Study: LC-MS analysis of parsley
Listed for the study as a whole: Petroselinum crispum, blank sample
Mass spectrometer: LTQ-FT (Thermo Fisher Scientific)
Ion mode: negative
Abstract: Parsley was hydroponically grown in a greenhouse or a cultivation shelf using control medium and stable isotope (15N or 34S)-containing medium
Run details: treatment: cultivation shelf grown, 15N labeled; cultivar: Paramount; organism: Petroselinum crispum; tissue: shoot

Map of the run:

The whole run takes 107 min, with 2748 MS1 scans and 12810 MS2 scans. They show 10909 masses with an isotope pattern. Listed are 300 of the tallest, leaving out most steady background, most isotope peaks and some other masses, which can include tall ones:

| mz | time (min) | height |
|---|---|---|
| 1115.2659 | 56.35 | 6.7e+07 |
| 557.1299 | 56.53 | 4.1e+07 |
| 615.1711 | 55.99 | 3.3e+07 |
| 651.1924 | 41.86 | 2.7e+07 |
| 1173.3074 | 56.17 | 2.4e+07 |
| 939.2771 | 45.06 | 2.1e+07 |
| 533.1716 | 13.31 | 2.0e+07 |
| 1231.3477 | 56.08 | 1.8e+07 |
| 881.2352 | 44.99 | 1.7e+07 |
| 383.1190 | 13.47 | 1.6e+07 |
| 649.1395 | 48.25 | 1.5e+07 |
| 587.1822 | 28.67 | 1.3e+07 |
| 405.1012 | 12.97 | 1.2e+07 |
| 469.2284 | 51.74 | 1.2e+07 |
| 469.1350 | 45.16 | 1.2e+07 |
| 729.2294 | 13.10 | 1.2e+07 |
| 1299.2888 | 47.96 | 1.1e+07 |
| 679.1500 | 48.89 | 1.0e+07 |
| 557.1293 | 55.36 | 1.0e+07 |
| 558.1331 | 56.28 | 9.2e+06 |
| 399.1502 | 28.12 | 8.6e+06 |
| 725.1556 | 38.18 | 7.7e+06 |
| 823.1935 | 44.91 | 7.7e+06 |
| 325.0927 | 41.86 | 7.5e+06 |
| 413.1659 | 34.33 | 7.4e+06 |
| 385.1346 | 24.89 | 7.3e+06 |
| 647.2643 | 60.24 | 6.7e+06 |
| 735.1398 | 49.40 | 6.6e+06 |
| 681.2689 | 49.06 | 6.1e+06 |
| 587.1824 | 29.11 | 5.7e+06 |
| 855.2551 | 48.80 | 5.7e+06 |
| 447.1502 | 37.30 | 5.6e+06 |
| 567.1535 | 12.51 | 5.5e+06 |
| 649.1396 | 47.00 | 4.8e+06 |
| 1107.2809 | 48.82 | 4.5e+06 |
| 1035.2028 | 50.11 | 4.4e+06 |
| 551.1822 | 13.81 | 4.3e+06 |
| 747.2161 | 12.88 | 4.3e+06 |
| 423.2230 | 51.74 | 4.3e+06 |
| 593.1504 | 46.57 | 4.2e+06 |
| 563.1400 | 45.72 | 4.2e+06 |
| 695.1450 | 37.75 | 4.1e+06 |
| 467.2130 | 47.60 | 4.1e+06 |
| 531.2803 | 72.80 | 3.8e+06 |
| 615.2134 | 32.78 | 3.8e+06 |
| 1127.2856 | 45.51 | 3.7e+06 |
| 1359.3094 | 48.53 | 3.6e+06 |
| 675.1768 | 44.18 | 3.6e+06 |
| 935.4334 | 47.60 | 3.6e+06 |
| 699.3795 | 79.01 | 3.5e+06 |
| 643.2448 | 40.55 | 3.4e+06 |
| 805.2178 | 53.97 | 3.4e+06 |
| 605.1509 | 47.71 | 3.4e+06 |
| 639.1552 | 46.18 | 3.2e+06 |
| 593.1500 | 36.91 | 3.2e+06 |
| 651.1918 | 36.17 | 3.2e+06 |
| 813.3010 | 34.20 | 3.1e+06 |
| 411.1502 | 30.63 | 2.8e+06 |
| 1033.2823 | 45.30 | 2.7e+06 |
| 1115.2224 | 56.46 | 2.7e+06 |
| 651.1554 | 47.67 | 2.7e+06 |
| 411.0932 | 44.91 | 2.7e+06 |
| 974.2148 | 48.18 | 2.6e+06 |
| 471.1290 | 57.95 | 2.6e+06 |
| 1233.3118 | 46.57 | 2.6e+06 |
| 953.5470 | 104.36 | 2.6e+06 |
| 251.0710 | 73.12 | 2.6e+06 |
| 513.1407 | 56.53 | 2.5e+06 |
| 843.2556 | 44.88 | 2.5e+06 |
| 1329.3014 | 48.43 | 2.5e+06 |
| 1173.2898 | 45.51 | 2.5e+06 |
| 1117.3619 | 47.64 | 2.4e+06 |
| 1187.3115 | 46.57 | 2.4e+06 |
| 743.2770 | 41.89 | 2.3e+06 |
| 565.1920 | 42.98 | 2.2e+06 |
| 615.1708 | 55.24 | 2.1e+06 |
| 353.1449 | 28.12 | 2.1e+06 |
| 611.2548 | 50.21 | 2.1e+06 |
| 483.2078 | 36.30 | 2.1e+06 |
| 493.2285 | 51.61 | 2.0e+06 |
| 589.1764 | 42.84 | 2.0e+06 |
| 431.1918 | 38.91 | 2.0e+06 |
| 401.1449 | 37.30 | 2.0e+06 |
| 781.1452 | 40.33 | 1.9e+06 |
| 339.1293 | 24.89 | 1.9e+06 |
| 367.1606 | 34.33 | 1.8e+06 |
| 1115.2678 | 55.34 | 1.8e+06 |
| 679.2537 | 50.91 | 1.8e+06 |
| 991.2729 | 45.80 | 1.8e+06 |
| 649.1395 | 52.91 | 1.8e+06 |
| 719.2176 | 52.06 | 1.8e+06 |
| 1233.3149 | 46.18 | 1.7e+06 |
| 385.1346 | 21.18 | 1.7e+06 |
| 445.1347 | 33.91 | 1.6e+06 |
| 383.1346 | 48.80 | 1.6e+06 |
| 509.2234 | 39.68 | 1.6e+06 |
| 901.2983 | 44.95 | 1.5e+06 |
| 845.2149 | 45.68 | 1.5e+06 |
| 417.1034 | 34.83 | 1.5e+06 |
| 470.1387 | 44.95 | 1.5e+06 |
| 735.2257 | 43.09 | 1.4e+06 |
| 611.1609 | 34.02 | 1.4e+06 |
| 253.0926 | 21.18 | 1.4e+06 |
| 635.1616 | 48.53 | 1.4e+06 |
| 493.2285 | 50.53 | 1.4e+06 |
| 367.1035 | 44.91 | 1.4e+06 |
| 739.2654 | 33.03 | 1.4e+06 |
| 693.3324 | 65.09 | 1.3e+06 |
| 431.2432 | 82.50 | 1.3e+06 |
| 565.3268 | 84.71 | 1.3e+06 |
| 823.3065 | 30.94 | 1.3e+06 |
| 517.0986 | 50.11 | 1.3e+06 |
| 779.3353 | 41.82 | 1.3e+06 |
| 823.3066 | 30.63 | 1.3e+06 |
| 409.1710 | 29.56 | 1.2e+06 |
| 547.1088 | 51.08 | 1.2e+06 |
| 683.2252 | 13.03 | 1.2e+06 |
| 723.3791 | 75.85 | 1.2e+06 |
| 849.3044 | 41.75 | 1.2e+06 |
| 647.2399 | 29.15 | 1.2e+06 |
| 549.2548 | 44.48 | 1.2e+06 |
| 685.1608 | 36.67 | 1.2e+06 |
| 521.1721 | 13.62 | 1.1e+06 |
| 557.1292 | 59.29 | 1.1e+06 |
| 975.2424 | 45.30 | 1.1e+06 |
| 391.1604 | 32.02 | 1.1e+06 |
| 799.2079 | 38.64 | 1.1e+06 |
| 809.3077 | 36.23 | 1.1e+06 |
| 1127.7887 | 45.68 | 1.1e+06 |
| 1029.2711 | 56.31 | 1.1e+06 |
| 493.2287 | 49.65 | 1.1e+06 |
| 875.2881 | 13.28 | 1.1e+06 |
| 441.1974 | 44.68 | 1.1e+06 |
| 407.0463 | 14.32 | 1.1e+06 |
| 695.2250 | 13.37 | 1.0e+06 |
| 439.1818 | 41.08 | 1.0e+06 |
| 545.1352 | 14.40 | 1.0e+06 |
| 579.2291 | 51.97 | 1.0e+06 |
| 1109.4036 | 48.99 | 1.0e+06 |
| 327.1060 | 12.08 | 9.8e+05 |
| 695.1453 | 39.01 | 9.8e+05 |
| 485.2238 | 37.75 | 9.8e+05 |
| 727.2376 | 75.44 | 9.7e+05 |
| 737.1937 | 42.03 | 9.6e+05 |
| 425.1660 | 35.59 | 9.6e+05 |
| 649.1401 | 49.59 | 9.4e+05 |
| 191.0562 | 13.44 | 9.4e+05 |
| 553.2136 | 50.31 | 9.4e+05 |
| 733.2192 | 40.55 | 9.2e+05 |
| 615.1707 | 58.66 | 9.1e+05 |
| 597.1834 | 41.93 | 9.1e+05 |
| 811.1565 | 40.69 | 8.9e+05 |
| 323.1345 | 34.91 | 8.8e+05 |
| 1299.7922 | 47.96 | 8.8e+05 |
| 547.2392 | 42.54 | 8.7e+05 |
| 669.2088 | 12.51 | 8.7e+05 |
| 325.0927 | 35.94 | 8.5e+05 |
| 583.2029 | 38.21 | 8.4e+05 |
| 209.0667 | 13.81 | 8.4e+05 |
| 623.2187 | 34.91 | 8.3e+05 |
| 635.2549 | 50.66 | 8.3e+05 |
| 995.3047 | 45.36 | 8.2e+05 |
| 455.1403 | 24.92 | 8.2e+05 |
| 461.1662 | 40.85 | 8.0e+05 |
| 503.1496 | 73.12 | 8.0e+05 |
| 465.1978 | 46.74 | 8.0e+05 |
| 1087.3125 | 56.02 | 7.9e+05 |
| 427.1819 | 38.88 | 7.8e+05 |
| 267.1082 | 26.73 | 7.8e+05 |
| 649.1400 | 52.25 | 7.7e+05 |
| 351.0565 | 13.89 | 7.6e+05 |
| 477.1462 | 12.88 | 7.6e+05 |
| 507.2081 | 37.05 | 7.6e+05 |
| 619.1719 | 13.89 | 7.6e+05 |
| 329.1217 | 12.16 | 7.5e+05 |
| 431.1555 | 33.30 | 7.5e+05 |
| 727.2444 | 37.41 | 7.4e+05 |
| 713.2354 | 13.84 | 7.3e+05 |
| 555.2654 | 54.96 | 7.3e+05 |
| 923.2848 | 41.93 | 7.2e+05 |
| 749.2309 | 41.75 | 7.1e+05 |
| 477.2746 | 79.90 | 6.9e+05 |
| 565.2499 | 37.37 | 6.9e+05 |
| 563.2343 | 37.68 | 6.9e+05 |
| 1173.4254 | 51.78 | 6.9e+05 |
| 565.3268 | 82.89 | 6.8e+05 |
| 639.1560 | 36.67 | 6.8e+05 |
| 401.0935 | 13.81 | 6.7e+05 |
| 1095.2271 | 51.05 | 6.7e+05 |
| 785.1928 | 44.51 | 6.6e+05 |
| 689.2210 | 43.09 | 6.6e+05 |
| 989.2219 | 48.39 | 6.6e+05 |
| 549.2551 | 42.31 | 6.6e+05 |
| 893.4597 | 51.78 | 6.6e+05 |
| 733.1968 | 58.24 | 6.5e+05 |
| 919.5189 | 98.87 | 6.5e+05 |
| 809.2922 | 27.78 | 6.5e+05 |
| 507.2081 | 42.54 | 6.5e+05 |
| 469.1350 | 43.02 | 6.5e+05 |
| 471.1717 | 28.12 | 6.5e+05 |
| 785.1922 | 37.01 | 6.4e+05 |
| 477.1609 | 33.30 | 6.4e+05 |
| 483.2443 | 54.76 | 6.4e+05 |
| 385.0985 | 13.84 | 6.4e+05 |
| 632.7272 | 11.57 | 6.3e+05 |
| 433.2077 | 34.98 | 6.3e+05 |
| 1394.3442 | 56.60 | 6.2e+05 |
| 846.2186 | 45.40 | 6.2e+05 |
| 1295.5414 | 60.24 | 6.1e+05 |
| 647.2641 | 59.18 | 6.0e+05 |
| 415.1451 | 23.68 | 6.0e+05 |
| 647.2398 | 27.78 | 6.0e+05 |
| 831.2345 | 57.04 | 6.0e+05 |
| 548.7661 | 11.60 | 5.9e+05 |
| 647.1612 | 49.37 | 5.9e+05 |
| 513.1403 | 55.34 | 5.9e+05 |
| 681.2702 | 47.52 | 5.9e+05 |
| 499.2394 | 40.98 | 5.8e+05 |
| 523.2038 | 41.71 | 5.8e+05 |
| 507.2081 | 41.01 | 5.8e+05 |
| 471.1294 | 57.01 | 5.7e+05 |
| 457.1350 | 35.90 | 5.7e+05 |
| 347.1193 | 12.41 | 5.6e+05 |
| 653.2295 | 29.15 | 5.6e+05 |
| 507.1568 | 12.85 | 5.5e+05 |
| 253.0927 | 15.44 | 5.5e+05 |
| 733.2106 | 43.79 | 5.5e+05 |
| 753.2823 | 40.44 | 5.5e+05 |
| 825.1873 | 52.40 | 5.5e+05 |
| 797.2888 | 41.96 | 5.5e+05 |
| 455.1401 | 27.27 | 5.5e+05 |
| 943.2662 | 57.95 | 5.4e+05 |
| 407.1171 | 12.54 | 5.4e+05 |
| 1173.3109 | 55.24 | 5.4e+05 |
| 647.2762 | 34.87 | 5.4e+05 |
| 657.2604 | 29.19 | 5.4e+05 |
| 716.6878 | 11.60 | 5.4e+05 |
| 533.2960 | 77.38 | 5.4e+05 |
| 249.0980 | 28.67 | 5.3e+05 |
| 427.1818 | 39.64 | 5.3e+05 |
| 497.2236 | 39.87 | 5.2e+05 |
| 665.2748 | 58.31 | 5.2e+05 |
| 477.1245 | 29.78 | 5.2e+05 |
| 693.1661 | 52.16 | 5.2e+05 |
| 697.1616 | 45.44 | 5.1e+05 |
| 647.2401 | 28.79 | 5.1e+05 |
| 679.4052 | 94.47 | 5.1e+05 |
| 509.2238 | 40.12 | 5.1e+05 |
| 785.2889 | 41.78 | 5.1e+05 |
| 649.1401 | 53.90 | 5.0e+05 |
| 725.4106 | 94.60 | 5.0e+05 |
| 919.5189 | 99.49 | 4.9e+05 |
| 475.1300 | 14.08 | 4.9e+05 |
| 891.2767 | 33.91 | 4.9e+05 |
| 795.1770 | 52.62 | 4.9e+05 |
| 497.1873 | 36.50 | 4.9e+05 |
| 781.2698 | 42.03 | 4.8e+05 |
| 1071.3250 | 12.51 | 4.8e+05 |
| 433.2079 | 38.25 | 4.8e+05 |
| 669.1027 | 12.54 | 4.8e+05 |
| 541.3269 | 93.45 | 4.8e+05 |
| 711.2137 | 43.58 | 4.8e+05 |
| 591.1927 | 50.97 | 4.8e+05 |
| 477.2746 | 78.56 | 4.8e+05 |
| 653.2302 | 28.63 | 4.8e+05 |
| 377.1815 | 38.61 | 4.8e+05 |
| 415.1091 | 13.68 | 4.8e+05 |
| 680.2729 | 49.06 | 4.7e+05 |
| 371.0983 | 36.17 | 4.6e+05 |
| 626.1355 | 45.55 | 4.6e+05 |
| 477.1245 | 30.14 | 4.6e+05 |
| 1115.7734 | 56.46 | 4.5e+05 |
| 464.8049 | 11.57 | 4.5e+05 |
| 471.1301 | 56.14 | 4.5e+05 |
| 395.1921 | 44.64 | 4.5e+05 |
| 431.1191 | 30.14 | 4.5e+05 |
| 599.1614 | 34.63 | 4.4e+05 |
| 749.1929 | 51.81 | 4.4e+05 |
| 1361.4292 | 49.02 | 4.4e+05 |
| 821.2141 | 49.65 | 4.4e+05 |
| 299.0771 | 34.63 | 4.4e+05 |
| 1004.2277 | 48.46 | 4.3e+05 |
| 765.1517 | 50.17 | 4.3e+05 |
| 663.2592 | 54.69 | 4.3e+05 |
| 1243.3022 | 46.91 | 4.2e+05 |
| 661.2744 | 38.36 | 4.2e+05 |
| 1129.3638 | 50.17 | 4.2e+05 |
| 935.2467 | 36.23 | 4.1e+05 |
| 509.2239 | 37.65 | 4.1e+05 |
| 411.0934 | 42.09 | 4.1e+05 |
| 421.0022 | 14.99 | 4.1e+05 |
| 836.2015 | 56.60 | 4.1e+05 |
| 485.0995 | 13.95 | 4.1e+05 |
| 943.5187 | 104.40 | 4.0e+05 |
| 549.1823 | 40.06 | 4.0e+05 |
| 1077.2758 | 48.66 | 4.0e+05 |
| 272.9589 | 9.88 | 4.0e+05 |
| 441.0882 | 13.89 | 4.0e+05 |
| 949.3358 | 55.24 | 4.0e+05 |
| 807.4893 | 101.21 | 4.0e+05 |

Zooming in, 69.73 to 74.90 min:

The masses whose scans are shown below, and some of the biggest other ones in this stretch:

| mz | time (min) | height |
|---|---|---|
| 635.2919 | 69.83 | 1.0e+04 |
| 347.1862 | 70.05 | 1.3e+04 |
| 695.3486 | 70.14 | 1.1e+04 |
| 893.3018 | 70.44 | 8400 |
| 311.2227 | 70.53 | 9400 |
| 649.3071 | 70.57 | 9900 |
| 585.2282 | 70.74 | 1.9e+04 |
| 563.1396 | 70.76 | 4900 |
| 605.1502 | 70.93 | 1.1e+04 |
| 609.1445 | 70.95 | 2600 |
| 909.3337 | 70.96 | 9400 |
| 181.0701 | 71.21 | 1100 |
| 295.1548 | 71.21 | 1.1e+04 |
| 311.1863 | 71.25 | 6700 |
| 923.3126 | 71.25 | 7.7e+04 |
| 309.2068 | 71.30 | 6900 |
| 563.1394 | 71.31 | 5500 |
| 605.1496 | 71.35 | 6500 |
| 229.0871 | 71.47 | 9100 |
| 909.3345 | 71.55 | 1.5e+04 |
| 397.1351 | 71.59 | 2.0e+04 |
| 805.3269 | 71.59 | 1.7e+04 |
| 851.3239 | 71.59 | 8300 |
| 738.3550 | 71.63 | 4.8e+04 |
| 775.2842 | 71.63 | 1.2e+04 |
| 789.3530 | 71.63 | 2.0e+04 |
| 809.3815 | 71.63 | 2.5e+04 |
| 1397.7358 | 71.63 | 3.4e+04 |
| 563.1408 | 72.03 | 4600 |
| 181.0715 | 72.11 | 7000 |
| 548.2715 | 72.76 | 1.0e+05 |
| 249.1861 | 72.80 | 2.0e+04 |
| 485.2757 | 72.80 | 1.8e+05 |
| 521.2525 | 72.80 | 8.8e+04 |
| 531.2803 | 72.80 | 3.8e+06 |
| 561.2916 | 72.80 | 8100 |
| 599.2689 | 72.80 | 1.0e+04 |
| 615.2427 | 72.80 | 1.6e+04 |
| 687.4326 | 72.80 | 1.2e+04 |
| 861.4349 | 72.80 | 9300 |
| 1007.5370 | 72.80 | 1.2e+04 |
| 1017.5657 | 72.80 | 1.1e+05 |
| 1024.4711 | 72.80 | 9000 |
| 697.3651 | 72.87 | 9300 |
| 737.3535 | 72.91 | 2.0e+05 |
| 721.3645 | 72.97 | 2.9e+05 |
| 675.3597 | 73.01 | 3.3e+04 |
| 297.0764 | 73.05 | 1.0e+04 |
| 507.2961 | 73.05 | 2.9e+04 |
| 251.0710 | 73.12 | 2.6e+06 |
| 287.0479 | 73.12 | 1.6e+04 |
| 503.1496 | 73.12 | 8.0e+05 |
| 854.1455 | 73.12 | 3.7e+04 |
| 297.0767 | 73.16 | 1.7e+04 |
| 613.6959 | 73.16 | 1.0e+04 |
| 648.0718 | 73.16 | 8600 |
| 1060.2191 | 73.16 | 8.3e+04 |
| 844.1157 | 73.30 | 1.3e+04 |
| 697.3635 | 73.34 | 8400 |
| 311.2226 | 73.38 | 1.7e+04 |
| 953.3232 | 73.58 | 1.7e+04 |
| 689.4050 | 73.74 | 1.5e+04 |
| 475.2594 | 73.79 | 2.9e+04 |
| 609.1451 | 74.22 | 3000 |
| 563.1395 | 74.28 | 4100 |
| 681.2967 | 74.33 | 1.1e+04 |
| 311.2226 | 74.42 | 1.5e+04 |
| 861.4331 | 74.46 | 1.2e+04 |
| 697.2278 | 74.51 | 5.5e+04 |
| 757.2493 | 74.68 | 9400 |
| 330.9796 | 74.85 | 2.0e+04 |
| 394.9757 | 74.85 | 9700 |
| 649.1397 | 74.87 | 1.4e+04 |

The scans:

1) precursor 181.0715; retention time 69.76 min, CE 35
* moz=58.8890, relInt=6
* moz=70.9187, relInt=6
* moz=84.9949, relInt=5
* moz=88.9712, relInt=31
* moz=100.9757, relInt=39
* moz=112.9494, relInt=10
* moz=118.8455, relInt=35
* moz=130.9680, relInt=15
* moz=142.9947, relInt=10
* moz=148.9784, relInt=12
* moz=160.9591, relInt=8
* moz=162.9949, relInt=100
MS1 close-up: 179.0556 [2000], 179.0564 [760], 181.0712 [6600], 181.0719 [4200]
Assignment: Tentative composition C6H13O6-. A better scan would help confirm this. Some main peaks are unassigned, so the spectrum may be mixed.

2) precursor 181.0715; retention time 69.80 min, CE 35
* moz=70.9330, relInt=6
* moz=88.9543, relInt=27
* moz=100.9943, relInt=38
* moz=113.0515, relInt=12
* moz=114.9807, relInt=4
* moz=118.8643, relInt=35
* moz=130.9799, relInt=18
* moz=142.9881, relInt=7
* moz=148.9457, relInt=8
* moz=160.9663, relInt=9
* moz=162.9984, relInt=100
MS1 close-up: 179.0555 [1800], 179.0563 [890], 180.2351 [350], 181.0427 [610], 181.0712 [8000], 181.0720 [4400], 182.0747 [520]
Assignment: Tentative composition C6H13O6-. Some main peaks are unassigned, so the spectrum may be mixed.

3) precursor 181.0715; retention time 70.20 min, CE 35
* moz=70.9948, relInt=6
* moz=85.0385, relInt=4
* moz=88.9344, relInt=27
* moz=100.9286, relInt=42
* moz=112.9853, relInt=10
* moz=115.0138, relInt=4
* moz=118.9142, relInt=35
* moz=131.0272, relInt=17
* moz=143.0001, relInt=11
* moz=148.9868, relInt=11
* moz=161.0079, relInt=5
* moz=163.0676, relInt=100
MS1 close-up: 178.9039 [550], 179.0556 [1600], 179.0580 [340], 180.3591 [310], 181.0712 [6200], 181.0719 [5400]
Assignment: Tentative composition C6H13O6-. A better scan would help confirm this. Some main peaks are unassigned, so the spectrum may be mixed. The spectrum may be mixed.

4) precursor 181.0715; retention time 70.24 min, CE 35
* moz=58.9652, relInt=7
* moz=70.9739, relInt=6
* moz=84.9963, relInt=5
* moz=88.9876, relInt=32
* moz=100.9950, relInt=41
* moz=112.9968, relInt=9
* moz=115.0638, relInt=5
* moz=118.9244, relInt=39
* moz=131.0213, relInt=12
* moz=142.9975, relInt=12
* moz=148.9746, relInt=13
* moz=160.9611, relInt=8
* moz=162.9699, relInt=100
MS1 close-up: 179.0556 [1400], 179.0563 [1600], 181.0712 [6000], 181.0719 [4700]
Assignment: Tentative composition C6H13O6-. Some main peaks are unassigned, so the spectrum may be mixed.

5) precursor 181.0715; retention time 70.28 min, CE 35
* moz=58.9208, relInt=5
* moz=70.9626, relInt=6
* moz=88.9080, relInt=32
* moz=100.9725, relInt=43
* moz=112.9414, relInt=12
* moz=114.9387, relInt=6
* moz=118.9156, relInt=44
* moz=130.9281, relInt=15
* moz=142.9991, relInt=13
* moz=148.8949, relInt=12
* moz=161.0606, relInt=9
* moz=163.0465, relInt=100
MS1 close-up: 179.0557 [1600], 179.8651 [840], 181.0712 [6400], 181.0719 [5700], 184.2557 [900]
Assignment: Tentative composition C6H13O6-. A better scan would help confirm this. Some main peaks are unassigned, so the spectrum may be mixed. The spectrum may be mixed.

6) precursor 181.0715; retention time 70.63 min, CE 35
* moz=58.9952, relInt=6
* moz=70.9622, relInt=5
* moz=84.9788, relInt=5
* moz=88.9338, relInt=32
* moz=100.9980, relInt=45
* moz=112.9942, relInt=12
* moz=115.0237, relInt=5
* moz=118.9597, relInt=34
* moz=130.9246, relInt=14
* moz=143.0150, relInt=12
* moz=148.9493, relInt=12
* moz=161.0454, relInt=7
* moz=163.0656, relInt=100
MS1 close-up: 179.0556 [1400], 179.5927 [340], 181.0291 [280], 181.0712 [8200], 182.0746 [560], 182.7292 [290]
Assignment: Tentative composition C6H13O6-. Some main peaks are unassigned, so the spectrum may be mixed.

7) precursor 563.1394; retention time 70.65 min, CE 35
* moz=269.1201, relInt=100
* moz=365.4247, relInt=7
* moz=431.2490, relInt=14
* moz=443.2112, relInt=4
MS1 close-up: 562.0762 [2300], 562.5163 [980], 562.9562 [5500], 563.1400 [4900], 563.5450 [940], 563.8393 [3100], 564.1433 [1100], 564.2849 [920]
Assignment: Tentative composition C26H27O14-. A better scan would help confirm this. The spectrum may be mixed.

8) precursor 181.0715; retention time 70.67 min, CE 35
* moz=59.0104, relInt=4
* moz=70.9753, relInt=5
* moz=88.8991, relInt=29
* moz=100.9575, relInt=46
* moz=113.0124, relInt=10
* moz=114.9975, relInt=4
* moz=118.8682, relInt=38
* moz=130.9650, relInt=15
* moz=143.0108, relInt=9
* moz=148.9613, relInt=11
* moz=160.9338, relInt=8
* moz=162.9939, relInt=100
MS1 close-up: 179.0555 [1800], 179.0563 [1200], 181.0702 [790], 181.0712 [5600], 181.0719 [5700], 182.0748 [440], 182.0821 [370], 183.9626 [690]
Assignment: Tentative composition C6H13O6-. A better scan would help confirm this. Some main peaks are unassigned, so the spectrum may be mixed. The spectrum may be mixed.

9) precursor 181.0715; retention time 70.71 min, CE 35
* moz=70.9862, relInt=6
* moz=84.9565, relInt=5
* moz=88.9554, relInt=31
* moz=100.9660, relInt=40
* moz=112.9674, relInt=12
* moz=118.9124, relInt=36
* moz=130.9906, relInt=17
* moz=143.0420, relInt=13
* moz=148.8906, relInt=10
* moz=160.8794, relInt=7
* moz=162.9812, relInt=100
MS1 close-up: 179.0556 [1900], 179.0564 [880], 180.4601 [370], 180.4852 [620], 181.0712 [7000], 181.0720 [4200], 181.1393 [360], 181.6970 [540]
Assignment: Tentative composition C6H13O6-. A better scan would help confirm this. Some main peaks are unassigned, so the spectrum may be mixed. The spectrum may be mixed.

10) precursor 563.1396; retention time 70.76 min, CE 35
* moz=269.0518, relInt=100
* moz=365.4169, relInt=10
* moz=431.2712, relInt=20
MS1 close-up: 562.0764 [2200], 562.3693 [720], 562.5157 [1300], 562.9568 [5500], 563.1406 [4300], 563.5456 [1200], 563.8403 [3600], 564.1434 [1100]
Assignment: Tentative composition C26H27O14-. The spectrum may be mixed.
Chance of each structure for C26H28O14 [M-H]-: Apiin, O=c1cc(-c2ccc(O)cc2)oc2cc(OC3OC(CO)C(O)C(O)C3OC3OCC(O)(CO)C3O)cc(O)c12 29%; something else 71%
Peak formulas, by exact mass: 269.0518 = C8H13O10-

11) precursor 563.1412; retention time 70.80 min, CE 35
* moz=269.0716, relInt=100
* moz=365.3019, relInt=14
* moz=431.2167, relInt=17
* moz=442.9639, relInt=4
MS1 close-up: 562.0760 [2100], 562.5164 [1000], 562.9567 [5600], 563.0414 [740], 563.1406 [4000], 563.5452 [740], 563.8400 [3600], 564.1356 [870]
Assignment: The ion is C26H27O14-. A better scan would help confirm this. Some main peaks are unassigned, so the spectrum may be mixed. The spectrum may be mixed.

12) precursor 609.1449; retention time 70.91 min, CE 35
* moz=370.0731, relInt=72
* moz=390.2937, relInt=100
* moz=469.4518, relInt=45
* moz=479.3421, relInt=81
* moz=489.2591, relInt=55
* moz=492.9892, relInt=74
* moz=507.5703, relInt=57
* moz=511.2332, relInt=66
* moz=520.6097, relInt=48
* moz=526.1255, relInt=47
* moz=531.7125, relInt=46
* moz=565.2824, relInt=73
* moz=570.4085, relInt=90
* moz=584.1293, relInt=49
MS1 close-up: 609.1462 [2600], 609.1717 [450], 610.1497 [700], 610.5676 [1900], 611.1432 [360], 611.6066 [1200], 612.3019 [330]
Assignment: Tentative composition C27H29O16-. Some main peaks are unassigned, so the spectrum may be mixed.

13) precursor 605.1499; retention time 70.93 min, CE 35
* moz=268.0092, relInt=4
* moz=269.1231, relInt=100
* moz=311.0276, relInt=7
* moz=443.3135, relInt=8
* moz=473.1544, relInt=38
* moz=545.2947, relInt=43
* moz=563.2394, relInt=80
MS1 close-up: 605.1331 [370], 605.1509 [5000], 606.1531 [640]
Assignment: Tentative composition C28H29O15-. A better scan would help confirm this. Some main peaks are unassigned, so the spectrum may be mixed.

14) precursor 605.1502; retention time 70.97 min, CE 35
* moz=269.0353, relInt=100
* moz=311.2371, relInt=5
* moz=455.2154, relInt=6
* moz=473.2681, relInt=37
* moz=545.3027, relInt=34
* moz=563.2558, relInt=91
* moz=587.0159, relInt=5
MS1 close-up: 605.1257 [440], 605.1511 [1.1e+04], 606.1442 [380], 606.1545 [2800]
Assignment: Tentative composition C28H29O15-. A better scan would help confirm this. Some main peaks are unassigned, so the spectrum may be mixed.

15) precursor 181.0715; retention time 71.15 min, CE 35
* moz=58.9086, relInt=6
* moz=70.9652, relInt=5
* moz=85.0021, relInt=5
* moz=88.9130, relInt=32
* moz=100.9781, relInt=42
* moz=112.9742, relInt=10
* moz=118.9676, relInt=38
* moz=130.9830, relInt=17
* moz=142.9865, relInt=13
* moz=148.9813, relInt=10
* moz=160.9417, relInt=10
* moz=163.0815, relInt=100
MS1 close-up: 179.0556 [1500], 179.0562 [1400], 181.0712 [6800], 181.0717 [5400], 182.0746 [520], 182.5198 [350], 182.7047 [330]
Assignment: Tentative composition C6H13O6-. A better scan would help confirm this. Some main peaks are unassigned, so the spectrum may be mixed.

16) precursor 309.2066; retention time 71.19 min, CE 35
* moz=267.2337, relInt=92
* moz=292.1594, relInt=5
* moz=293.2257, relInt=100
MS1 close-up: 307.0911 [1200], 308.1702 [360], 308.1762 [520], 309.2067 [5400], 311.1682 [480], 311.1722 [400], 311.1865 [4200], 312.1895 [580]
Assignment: Tentative composition C18H29O4-. Some main peaks are unassigned, so the spectrum may be mixed.

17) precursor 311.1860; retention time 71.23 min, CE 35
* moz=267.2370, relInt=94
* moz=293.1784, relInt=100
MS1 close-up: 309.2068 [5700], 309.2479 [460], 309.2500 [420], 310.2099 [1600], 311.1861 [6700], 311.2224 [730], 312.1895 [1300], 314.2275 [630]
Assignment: Tentative composition C17H27O5-.

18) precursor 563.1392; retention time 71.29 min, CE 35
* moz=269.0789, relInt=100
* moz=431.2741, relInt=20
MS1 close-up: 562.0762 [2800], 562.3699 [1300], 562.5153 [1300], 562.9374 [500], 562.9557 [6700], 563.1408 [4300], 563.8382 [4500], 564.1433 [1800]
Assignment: Tentative composition C26H27O14-. A better scan would help confirm this. Some main peaks are unassigned, so the spectrum may be mixed. The spectrum may be mixed.

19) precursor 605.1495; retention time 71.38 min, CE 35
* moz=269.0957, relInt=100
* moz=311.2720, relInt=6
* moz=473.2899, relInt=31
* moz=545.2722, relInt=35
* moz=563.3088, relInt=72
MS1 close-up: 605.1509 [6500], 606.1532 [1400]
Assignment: Tentative composition C28H29O15-. A better scan would help confirm this. Some main peaks are unassigned, so the spectrum may be mixed.

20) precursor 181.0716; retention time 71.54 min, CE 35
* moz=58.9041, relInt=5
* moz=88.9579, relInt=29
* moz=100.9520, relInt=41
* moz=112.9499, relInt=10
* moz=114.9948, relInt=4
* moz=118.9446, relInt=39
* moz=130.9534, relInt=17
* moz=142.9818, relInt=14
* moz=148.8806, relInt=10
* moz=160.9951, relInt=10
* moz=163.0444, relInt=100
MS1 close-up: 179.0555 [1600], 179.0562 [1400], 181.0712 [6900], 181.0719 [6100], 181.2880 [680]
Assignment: Tentative composition C6H13O6-. Some main peaks are unassigned, so the spectrum may be mixed. The spectrum may be mixed.

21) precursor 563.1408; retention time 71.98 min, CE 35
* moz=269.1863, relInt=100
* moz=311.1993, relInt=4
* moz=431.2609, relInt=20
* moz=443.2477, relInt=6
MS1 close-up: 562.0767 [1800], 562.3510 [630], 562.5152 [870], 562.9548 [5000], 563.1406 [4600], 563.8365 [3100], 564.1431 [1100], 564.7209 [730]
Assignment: Tentative composition C26H27O14-. A better scan would help confirm this. Some main peaks are unassigned, so the spectrum may be mixed. The spectrum may be mixed.

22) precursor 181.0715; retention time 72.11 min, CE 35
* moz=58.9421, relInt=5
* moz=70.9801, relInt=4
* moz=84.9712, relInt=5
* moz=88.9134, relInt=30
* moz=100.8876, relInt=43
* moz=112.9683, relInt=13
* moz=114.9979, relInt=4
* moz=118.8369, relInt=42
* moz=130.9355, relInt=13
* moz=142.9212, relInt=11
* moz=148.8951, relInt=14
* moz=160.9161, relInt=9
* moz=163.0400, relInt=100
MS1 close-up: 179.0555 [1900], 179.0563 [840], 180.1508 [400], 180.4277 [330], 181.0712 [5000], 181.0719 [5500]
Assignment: Tentative composition C6H13O6-. A better scan would help confirm this. Some main peaks are unassigned, so the spectrum may be mixed. The spectrum may be mixed.

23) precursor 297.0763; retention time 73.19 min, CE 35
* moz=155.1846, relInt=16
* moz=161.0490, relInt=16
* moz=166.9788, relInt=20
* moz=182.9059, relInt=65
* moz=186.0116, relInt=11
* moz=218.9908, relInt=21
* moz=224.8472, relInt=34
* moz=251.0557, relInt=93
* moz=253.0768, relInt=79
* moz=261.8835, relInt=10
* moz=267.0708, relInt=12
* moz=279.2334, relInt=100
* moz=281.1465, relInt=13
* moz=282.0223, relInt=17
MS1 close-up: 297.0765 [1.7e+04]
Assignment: Tentative composition C17H13O5-. Another ion of the same compound would help confirm this. Some main peaks are unassigned, so the spectrum may be mixed.

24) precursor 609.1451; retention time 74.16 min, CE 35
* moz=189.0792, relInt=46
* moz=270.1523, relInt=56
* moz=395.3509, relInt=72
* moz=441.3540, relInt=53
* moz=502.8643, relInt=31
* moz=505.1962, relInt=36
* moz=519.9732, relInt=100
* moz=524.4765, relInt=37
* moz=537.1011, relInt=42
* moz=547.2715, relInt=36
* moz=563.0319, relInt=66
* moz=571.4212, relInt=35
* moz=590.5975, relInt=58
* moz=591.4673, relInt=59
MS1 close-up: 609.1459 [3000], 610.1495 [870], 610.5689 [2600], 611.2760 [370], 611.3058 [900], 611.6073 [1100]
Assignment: The ion is C27H29O16-. Some main peaks are unassigned, so the spectrum may be mixed.

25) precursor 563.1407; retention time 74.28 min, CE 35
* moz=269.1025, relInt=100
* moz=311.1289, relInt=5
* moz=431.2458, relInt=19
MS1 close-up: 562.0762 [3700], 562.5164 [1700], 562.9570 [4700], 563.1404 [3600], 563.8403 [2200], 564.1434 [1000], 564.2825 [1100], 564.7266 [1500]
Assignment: Likely formula C26H28O14 ([M-H]-, ion C26H27O14-). A better scan would help confirm this. The spectrum may be mixed.
Chance of each structure for C26H28O14 [M-H]-: Apiin, O=c1cc(-c2ccc(O)cc2)oc2cc(OC3OC(CO)C(O)C(O)C3OC3OCC(O)(CO)C3O)cc(O)c12 23%; O=c1cc(-c2ccc(O)cc2)oc2cc(OC3OC(CO)C(OC4OCC(O)(CO)C4O)C(O)C3O)cc(O)c12 6%; O=c1cc(-c2ccc(OC3OC(CO)C(OC4OC(CO)C(O)C4O)C(O)C3O)cc2)oc2cc(O)cc(O)c12 6%; lucidin 3-O-beta-primveroside, O=C1c2ccccc2C(=O)c2c1cc(OC1OC(COC3OCC(O)C(O)C3O)C(O)C(O)C1O)c(CO)c2O 5%; O=c1cc(-c2ccc(O)cc2)oc2cc(OC3OC(CO)C(O)C(O)C3OC3OCC(O)C(O)C3O)cc(O)c12 4%; something else 56%
Peak formulas, by exact mass: 269.1025 = C13H17O6-; 311.1289 = C19H19O4-

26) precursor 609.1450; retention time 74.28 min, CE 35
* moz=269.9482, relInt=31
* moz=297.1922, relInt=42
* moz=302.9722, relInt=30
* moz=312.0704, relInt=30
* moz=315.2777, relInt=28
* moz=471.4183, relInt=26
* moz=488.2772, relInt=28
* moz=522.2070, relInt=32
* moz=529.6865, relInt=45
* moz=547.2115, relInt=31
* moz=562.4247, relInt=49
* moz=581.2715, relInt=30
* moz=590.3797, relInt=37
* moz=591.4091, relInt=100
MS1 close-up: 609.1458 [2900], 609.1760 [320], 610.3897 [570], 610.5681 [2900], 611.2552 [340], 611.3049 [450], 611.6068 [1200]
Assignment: Tentative composition C27H29O16-. Some main peaks are unassigned, so the spectrum may be mixed.

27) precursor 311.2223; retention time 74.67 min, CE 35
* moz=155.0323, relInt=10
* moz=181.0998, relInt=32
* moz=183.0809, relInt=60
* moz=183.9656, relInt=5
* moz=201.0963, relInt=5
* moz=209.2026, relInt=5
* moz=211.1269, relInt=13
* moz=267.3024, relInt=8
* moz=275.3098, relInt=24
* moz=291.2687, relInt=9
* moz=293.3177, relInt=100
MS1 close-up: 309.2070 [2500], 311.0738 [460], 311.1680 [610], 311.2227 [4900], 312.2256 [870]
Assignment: Tentative composition C18H31O4-. Some main peaks are unassigned, so the spectrum may be mixed.

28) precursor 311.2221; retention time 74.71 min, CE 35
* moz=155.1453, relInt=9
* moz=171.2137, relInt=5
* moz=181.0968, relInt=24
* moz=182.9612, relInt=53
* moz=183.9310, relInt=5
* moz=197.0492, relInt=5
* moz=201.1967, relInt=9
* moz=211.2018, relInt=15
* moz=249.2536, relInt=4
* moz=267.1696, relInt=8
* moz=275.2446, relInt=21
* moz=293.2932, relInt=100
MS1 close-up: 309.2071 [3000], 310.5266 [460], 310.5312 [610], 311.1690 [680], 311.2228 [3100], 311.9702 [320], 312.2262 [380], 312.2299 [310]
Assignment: Tentative composition C18H31O4-. Some main peaks are unassigned, so the spectrum may be mixed.

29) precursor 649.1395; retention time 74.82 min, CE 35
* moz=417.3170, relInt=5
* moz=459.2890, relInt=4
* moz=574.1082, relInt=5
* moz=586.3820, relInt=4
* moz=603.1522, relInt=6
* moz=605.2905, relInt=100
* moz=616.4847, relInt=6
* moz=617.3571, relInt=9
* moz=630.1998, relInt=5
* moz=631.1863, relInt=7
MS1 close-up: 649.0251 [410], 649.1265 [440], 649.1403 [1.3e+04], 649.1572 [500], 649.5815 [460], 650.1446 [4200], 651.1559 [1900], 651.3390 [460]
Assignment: Tentative composition C29H29O17-. A better scan would help confirm this. Some main peaks are unassigned, so the spectrum may be mixed.

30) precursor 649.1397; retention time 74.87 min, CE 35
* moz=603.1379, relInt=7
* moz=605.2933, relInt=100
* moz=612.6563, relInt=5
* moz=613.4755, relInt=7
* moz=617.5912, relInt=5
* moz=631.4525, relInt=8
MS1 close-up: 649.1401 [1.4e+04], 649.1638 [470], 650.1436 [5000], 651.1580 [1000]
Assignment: Tentative composition C29H29O17-. A better scan would help confirm this. Some main peaks are unassigned, so the spectrum may be mixed.

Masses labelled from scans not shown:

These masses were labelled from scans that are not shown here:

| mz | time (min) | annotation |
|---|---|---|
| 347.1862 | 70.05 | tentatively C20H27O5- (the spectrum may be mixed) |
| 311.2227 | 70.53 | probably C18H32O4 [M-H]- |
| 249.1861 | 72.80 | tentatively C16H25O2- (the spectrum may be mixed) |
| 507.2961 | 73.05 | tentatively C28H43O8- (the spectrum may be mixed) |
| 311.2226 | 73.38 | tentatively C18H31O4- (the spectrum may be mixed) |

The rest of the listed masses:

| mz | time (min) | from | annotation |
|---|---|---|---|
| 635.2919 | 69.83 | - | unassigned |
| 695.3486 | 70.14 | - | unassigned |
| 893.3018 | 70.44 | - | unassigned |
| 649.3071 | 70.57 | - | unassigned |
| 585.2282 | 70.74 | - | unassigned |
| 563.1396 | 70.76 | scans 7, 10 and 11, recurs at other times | tentatively C26H27O14- (the spectrum may be mixed) (perhaps background, or a peak's tail) |
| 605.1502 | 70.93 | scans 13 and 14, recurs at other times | tentatively C28H29O15- (the spectrum may be mixed) (perhaps background, or a peak's tail) |
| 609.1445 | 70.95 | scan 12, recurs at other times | tentatively C27H29O16- (the spectrum may be mixed) (perhaps background, or a peak's tail) |
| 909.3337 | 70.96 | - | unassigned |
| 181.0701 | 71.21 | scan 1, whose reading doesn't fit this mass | unassigned |
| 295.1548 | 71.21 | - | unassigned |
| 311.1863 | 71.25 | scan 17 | tentatively C17H27O5- |
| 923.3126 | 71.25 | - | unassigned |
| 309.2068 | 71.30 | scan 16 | tentatively C18H29O4- (the spectrum may be mixed) |
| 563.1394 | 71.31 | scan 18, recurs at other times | tentatively C26H27O14- (the spectrum may be mixed) (perhaps background, or a peak's tail) |
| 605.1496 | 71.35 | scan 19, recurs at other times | tentatively C28H29O15- (the spectrum may be mixed) (perhaps background, or a peak's tail) |
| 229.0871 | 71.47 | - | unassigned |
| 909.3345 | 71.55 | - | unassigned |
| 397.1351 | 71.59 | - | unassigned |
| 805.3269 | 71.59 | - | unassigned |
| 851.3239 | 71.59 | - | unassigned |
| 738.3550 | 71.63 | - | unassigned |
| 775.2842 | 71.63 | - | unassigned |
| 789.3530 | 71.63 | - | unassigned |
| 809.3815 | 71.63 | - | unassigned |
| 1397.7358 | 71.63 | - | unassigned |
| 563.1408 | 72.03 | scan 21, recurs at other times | tentatively C26H27O14- (the spectrum may be mixed) (perhaps background, or a peak's tail) |
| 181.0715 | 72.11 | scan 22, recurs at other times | tentatively C6H13O6- (the spectrum may be mixed) (perhaps background, or a peak's tail) |
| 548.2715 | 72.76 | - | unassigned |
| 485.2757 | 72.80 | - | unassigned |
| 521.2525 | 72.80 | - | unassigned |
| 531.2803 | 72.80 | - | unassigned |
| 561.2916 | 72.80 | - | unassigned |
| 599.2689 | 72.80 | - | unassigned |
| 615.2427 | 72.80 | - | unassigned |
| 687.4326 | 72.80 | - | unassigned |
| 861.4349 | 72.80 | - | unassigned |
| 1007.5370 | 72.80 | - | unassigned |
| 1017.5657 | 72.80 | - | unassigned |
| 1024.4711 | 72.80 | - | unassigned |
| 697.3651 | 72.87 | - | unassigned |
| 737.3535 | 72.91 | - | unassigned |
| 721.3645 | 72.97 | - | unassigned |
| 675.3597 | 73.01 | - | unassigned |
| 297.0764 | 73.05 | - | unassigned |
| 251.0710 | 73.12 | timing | probably [M-H]- of the molecule that gives 297.0767 (tentatively C16H12O3) |
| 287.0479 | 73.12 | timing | probably [M+Cl]- of the molecule that gives 297.0767 (tentatively C16H12O3) |
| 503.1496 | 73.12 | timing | probably [2M-H]- of the molecule that gives 297.0767 (tentatively C16H12O3) |
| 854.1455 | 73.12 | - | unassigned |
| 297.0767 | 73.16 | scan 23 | tentatively C17H13O5- (the spectrum may be mixed), which with 251.0710, 287.0479 and 503.1496 fits [M+HCOO]- of C16H12O3 |
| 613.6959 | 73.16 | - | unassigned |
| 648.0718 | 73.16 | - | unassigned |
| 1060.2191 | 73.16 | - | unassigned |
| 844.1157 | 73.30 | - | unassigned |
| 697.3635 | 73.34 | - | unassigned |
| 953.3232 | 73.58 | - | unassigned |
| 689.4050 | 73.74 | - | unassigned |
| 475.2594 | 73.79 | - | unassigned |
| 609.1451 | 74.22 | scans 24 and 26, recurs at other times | probably C27H29O16- (the spectrum may be mixed) (perhaps background, or a peak's tail) |
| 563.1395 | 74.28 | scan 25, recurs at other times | probably C26H28O14 [M-H]- (the spectrum may be mixed) (perhaps background, or a peak's tail) |
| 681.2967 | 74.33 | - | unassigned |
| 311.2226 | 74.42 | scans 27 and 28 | tentatively C18H31O4- (the spectrum may be mixed) |
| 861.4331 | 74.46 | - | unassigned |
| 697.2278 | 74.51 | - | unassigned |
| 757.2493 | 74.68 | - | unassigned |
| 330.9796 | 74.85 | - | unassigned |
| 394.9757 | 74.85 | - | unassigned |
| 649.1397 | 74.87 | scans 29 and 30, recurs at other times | tentatively C29H29O17- (the spectrum may be mixed) (perhaps background, or a peak's tail) |

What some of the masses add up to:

- At 73.16 min, 4 masses probably come from one molecule, C16H12O3: 297.0767 [M+HCOO]-, 251.0710 [M-H]-, 287.0479 [M+Cl]- and 503.1496 [2M-H]-.